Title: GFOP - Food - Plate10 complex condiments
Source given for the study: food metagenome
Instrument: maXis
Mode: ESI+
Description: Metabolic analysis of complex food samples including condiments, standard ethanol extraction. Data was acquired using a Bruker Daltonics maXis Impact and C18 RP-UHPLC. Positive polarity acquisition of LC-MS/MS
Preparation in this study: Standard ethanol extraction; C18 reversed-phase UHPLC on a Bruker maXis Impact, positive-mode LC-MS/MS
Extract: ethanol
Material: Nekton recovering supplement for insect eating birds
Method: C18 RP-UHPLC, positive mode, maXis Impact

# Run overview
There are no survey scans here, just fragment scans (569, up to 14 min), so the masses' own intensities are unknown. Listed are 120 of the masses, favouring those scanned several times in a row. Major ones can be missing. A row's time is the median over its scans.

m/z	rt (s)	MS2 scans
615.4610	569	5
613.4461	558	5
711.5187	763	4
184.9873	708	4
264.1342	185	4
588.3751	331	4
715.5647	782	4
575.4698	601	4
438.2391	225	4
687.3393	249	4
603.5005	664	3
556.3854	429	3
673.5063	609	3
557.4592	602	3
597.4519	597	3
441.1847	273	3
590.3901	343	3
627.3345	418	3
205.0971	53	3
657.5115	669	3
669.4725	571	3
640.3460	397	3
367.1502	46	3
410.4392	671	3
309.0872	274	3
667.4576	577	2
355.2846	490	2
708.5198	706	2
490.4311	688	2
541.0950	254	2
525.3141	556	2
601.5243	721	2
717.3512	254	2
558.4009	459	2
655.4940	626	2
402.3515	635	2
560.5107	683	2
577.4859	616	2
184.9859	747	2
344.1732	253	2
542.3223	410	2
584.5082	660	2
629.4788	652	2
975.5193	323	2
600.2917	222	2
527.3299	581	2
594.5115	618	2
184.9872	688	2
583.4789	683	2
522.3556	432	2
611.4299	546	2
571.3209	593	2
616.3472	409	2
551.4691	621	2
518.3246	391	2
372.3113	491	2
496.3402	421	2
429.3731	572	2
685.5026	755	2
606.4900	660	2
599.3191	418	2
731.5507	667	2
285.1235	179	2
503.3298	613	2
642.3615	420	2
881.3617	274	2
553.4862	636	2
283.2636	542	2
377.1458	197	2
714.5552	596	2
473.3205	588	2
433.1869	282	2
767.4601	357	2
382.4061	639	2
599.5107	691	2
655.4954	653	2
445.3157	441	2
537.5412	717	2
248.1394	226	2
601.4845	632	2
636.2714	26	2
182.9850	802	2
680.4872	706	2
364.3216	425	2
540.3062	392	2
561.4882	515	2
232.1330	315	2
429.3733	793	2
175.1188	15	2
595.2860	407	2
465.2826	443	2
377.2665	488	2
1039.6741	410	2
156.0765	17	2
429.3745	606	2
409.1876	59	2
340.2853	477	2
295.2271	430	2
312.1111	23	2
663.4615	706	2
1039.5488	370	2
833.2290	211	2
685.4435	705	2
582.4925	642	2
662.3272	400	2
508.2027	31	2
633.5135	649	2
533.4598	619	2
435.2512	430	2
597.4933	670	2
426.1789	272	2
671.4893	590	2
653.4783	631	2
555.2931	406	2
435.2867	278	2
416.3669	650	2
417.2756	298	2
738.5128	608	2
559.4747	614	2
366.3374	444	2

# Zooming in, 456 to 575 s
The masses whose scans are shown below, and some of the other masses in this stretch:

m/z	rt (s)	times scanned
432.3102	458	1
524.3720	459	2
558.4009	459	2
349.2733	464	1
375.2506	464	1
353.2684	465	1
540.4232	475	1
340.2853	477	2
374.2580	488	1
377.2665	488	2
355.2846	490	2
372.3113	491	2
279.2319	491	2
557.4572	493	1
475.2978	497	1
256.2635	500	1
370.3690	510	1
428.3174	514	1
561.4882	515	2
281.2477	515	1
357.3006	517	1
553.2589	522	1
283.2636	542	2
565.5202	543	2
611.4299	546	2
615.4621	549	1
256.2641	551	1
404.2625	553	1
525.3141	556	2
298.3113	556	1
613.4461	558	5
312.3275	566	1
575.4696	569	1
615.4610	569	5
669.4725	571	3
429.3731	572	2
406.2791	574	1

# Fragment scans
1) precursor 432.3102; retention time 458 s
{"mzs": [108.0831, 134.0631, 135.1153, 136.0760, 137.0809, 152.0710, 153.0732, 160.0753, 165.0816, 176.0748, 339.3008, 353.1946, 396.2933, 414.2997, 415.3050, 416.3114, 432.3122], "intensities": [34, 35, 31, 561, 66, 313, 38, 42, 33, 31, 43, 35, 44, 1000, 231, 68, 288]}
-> Neutral losses: H2O to 414.2997. Fragments with one fitting formula: 152.0710 C8H10NO2+, 136.0760 C8H10NO+. Possible markers: 136.0760 (tyrosine immonium). Candidate ion formulas, none certain: C24H43NNaO4+, score 0.08.

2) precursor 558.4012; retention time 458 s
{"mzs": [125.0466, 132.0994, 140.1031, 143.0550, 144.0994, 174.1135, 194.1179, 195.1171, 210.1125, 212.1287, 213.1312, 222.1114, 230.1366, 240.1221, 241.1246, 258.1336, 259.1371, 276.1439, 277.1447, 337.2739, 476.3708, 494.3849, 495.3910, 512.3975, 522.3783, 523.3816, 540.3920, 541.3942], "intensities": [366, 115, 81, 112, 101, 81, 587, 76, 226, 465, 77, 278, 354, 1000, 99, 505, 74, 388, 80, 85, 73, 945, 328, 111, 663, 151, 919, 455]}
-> Likely formula C30H55NO8 ([M+H]+, ion C30H56NO8+). Estimated probability 0.98.
Peak formulas, by exact mass: m/z 125.0466 C6H7NO2+•; m/z 194.1179 C11H16NO2+; m/z 195.1171 C15H15+; m/z 210.1125 C11H16NO3+; m/z 212.1287 C11H18NO3+; m/z 222.1114 C12H16NO3+; m/z 240.1221 C12H18NO4+; m/z 258.1336 C12H20NO5+; m/z 276.1439 C12H22NO6+; m/z 337.2739 C21H37O3+; m/z 494.3849 C29H52NO5+; m/z 522.3783 C30H52NO6+; m/z 540.3920 C30H54NO7+

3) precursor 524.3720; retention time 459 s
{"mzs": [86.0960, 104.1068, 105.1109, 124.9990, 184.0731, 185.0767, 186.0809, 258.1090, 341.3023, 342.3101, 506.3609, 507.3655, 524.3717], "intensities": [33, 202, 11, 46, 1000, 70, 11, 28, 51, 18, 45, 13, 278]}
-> [M+H]+ of LPC 18:0, C26H54NO7P (rule-based lipid annotation).
Peak formulas, by exact mass: m/z 104.1068 C5H14NO+; m/z 124.9990 C2H6O4P+; m/z 184.0731 C5H15NO4P+; m/z 506.3609 C26H53NO6P+; m/z 524.3717 precursor

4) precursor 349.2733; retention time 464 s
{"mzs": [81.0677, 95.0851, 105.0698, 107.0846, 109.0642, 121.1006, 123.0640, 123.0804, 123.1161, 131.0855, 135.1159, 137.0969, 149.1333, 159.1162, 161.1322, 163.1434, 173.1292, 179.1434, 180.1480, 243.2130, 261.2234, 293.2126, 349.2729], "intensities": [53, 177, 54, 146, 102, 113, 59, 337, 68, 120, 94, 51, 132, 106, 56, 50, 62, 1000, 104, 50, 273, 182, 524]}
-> Candidate ion formulas, none certain: C22H37O3+, score 0.75. Under C22H37O3+: assigned ions: 293.2126 C18H29O3+, 179.1434 C12H19O+, 161.1322 C12H17+, 159.1162 C12H15+, 149.1333 C11H17+, 137.0969 C9H13O+, 135.1159 C10H15+, 131.0855 C10H11+, 123.1161 C9H15+, 123.0804 C8H11O+, 121.1006 C9H13+, 109.0642 C7H9O+, 107.0846 C8H11+, 105.0698 C8H9+, 95.0851 C7H11+. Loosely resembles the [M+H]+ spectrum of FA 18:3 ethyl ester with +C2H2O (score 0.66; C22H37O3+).

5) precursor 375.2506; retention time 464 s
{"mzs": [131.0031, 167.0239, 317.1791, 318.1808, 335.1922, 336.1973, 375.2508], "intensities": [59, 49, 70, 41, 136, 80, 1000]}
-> The ion is C21H36NaO4+. This ion alone may not settle the call.

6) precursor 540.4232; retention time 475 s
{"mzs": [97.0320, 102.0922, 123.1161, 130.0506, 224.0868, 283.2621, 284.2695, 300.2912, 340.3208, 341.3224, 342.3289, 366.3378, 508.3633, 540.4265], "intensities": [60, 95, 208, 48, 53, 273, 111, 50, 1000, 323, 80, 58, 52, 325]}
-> Likely formula C31H57NO6 ([M+H]+, ion C31H58NO6+). Estimated probability 0.81. Likely class: Fatty Acyls.
Peak formulas, by exact mass: m/z 102.0922 C5H12NO+; m/z 123.1161 C9H15+; m/z 130.0506 C5H8NO3+; m/z 283.2621 C18H35O2+; m/z 300.2912 C18H38NO2+; m/z 340.3208 C21H42NO2+; m/z 366.3378 C23H44NO2+; m/z 540.4265 precursor
Possible structures for C31H57NO6 [M+H]+ (probability): CCCCCCCCCCCCCCCC(=O)OCCN1C(C)(C)CC(OC(=O)CCC(=O)O)CC1(C)C (in silico) (23%); none of these (77%)

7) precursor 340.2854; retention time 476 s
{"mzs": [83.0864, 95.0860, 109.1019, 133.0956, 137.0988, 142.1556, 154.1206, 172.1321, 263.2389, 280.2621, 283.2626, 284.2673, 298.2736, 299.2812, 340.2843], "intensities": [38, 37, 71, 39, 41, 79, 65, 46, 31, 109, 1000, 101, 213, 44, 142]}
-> Best ion formula, uncertain: C20H38NO3+. This spectrum alone may not be enough to confirm it. Estimated probability 0.66.
Peak formulas, by exact mass: m/z 109.1019 C8H13+; m/z 280.2621 C18H34NO+; m/z 283.2626 C18H35O2+; m/z 298.2736 C18H36NO2+; m/z 340.2843 precursor

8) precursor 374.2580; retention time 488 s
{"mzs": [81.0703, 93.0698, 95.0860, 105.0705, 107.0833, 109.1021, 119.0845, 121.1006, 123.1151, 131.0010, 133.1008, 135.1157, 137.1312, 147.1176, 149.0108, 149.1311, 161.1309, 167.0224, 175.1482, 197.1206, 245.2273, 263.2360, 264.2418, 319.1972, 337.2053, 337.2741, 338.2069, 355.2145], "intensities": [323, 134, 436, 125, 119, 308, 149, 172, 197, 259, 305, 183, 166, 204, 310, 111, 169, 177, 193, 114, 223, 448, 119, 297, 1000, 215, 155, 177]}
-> Fragments with one fitting formula: 147.1176 C11H15+, 133.1008 C10H13+, 121.1006 C9H13+, 109.1021 C8H13+, 105.0705 C8H9+, 95.0860 C7H11+, 93.0698 C7H9+, 81.0703 C6H9+.

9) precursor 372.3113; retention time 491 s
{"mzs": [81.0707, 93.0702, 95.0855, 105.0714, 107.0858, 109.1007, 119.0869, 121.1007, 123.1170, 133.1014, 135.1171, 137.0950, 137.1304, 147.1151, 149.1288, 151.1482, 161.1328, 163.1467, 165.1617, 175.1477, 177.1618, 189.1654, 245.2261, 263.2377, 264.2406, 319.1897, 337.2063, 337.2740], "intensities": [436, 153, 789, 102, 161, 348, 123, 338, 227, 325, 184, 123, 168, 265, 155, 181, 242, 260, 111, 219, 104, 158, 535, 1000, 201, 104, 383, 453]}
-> Tentative: MG 18:2 (C21H38O4, [M+NH4]+).
Peak formulas, by exact mass: m/z 81.0707 C6H9+; m/z 93.0702 C7H9+; m/z 95.0855 C7H11+; m/z 107.0858 C8H11+; m/z 109.1007 C8H13+; m/z 121.1007 C9H13+; m/z 123.1170 C9H15+; m/z 133.1014 C10H13+; m/z 135.1171 C10H15+; m/z 151.1482 C11H19+; m/z 161.1328 C12H17+; m/z 175.1477 C13H19+; m/z 245.2261 C18H29+; m/z 263.2377 C18H31O+; m/z 337.2740 C21H37O3+

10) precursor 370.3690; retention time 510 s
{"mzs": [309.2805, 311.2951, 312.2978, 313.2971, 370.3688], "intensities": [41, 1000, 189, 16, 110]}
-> [M]+ of C23H48NO2; probably Choline stearate, CCCCCCCCCCCCCCCCCC(=O)OCC[N+](C)(C)C or a near isomer. Estimated probability 0.80. Likely class: Organonitrogen compounds.
Peak formulas, by exact mass: m/z 311.2951 C20H39O2+; m/z 370.3688 precursor

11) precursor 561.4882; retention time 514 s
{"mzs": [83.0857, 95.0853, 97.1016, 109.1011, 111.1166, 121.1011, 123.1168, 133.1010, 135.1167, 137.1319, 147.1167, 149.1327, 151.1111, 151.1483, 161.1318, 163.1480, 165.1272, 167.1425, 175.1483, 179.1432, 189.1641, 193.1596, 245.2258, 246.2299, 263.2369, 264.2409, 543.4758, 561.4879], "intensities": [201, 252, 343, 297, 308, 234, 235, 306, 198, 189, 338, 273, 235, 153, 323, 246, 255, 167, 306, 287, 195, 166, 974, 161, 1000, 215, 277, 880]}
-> The ion is C36H65O4+. Estimated probability 1.00. Likely class: Fatty Acyls.
Peak formulas, by exact mass: m/z 83.0857 C6H11+; m/z 95.0853 C7H11+; m/z 97.1016 C7H13+; m/z 109.1011 C8H13+; m/z 111.1166 C8H15+; m/z 121.1011 C9H13+; m/z 123.1168 C9H15+; m/z 133.1010 C10H13+; m/z 135.1167 C10H15+; m/z 137.1319 C10H17+; m/z 147.1167 C11H15+; m/z 149.1327 C11H17+; m/z 151.1111 C10H15O+; m/z 151.1483 C11H19+; m/z 161.1318 C12H17+; m/z 163.1480 C12H19+; m/z 165.1272 C11H17O+; m/z 167.1425 C11H19O+; m/z 175.1483 C13H19+; m/z 179.1432 C12H19O+; m/z 189.1641 C14H21+; m/z 193.1596 C13H21O+; m/z 245.2258 C18H29+; m/z 263.2369 C18H31O+; m/z 543.4758 C36H63O3+; m/z 561.4879 precursor

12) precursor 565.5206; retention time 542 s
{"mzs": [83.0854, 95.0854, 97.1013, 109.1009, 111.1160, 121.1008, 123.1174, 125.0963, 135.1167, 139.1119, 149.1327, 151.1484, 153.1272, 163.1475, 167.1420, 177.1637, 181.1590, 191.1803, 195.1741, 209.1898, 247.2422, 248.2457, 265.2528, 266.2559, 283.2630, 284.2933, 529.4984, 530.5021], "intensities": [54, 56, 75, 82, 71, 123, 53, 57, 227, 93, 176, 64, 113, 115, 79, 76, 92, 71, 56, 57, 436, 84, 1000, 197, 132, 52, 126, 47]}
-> The ion is C36H69O4+. Estimated probability 1.00. Likely class: Fatty Acyls.
Peak formulas, by exact mass: m/z 83.0854 C6H11+; m/z 95.0854 C7H11+; m/z 97.1013 C7H13+; m/z 109.1009 C8H13+; m/z 111.1160 C8H15+; m/z 121.1008 C9H13+; m/z 123.1174 C9H15+; m/z 125.0963 C8H13O+; m/z 135.1167 C10H15+; m/z 139.1119 C9H15O+; m/z 149.1327 C11H17+; m/z 151.1484 C11H19+; m/z 153.1272 C10H17O+; m/z 163.1475 C12H19+; m/z 167.1420 C11H19O+; m/z 177.1637 C13H21+; m/z 181.1590 C12H21O+; m/z 191.1803 C14H23+; m/z 195.1741 C13H23O+; m/z 209.1898 C14H25O+; m/z 247.2422 C18H31+; m/z 265.2528 C18H33O+; m/z 283.2630 C18H35O2+; m/z 529.4984 C36H65O2+

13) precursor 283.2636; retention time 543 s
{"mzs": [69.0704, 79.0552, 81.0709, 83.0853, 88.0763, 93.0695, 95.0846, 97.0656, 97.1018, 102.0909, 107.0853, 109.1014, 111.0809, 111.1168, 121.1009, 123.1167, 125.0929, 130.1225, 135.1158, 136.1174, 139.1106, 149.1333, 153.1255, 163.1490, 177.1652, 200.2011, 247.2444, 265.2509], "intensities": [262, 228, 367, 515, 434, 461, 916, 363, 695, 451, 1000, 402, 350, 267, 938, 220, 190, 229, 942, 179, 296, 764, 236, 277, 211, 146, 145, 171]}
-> Likely formula C18H34O2 ([M+H]+, ion C18H35O2+). Estimated probability 0.84.
Peak formulas, by exact mass: m/z 69.0704 C5H9+; m/z 79.0552 C6H7+; m/z 83.0853 C6H11+; m/z 93.0695 C7H9+; m/z 95.0846 C7H11+; m/z 97.0656 C6H9O+; m/z 97.1018 C7H13+; m/z 107.0853 C8H11+; m/z 109.1014 C8H13+; m/z 111.0809 C7H11O+; m/z 111.1168 C8H15+; m/z 121.1009 C9H13+; m/z 123.1167 C9H15+; m/z 135.1158 C10H15+; m/z 149.1333 C11H17+

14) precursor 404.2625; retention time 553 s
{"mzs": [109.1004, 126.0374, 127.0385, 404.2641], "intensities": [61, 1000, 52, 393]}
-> Best ion formula, uncertain: C24H38NO2S+. Estimated probability 0.51.
Peak formulas, by exact mass: m/z 109.1004 C8H13+; m/z 126.0374 C6H8NS+; m/z 404.2641 precursor
Possible structures for C24H37NO2S [M+H]+ (probability): CC1=CCC(C(C)=Cc2csc(C)n2)OC(C)C(=O)C(C)C(C)C(C)CCC1 (33%); none of these (67%)

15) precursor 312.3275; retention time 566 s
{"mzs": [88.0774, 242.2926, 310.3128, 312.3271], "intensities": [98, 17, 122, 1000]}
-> The ion is C20H42NO+. A better scan would help confirm this.

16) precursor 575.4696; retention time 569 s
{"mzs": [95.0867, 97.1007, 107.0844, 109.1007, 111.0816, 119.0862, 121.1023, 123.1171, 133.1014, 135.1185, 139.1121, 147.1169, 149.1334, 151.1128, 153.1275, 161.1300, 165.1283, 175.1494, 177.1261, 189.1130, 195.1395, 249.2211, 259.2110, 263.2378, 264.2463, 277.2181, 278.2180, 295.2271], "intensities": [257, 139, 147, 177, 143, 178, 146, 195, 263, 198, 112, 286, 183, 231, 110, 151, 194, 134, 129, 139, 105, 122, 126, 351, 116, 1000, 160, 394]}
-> Fragments with one fitting formula: 153.1275 C10H17O+, 147.1169 C11H15+, 139.1121 C9H15O+, 133.1014 C10H13+, 123.1171 C9H15+, 119.0862 C9H11+, 109.1007 C8H13+, 97.1007 C7H13+.

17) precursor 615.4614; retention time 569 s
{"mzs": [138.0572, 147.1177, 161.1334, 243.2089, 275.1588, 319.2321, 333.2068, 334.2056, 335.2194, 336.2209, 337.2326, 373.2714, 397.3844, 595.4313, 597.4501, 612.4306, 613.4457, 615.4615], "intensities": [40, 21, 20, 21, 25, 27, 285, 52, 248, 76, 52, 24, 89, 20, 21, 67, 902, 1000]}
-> Best ion formula, uncertain: C36H64NaO6+.

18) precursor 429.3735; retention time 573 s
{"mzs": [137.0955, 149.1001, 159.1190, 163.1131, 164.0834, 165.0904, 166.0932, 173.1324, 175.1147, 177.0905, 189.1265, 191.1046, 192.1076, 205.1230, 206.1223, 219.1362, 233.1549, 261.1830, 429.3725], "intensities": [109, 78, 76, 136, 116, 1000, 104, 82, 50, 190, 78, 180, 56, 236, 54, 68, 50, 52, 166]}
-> Likely formula C29H48O2 ([M+H]+, ion C29H49O2+). Estimated probability 0.73.
Peak formulas, by exact mass: m/z 137.0955 C9H13O+; m/z 164.0834 C10H12O2+•; m/z 165.0904 C10H13O2+; m/z 173.1324 C13H17+; m/z 177.0905 C11H13O2+; m/z 189.1265 C13H17O+; m/z 205.1230 C13H17O2+; m/z 429.3725 precursor

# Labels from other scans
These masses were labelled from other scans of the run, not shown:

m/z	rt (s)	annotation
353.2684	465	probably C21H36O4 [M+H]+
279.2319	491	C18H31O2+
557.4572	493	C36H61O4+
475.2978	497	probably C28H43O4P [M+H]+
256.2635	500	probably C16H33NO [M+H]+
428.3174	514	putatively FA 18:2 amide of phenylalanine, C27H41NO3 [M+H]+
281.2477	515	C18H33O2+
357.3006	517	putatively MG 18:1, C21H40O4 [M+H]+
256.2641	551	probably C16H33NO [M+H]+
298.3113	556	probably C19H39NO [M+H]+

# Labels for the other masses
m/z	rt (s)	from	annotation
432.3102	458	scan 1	unlabelled
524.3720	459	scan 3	LPC 18:0, C26H54NO7P [M+H]+
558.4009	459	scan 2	probably C30H55NO8 [M+H]+
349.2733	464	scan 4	unlabelled
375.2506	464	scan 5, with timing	probably [M+Na]+ of the molecule that gives 353.2684 (C21H36O4)
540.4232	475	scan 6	probably C31H57NO6 [M+H]+
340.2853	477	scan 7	tentatively C20H38NO3+
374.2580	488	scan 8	unlabelled
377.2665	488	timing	probably [M+Na]+ of the molecule that gives 372.3113 (tentatively MG 18:2 or an isomer)
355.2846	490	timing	probably [M+H]+ of the molecule that gives 372.3113 (tentatively MG 18:2 or an isomer)
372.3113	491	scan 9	tentatively MG 18:2 or an isomer, C21H38O4 [M+NH4]+
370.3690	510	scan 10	likely Choline stearate or an isomer, C23H48NO2 [M]+
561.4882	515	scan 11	C36H65O4+
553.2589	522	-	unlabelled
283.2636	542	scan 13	probably C18H34O2 [M+H]+
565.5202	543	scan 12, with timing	probably [2M+H]+ of the molecule that gives 283.2636 (C18H34O2)
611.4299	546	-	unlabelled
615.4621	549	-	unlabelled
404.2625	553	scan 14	tentatively C24H38NO2S+
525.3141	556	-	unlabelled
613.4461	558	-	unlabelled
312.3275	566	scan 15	probably C20H42NO+
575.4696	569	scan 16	unlabelled
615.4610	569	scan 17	tentatively C36H64NaO6+
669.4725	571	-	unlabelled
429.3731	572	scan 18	probably C29H48O2 [M+H]+
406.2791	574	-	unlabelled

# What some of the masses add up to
- At 465 s, 2 masses probably come from one molecule, C21H36O4: 353.2684 [M+H]+ and 375.2506 [M+Na]+.
- At 491 s, 3 masses probably come from one molecule, tentatively MG 18:2 or an isomer (C21H38O4): 372.3113 [M+NH4]+, 355.2846 [M+H]+ and 377.2665 [M+Na]+.
- At 542 s, 2 masses probably come from one molecule, C18H34O2: 283.2636 [M+H]+ and 565.5202 [2M+H]+.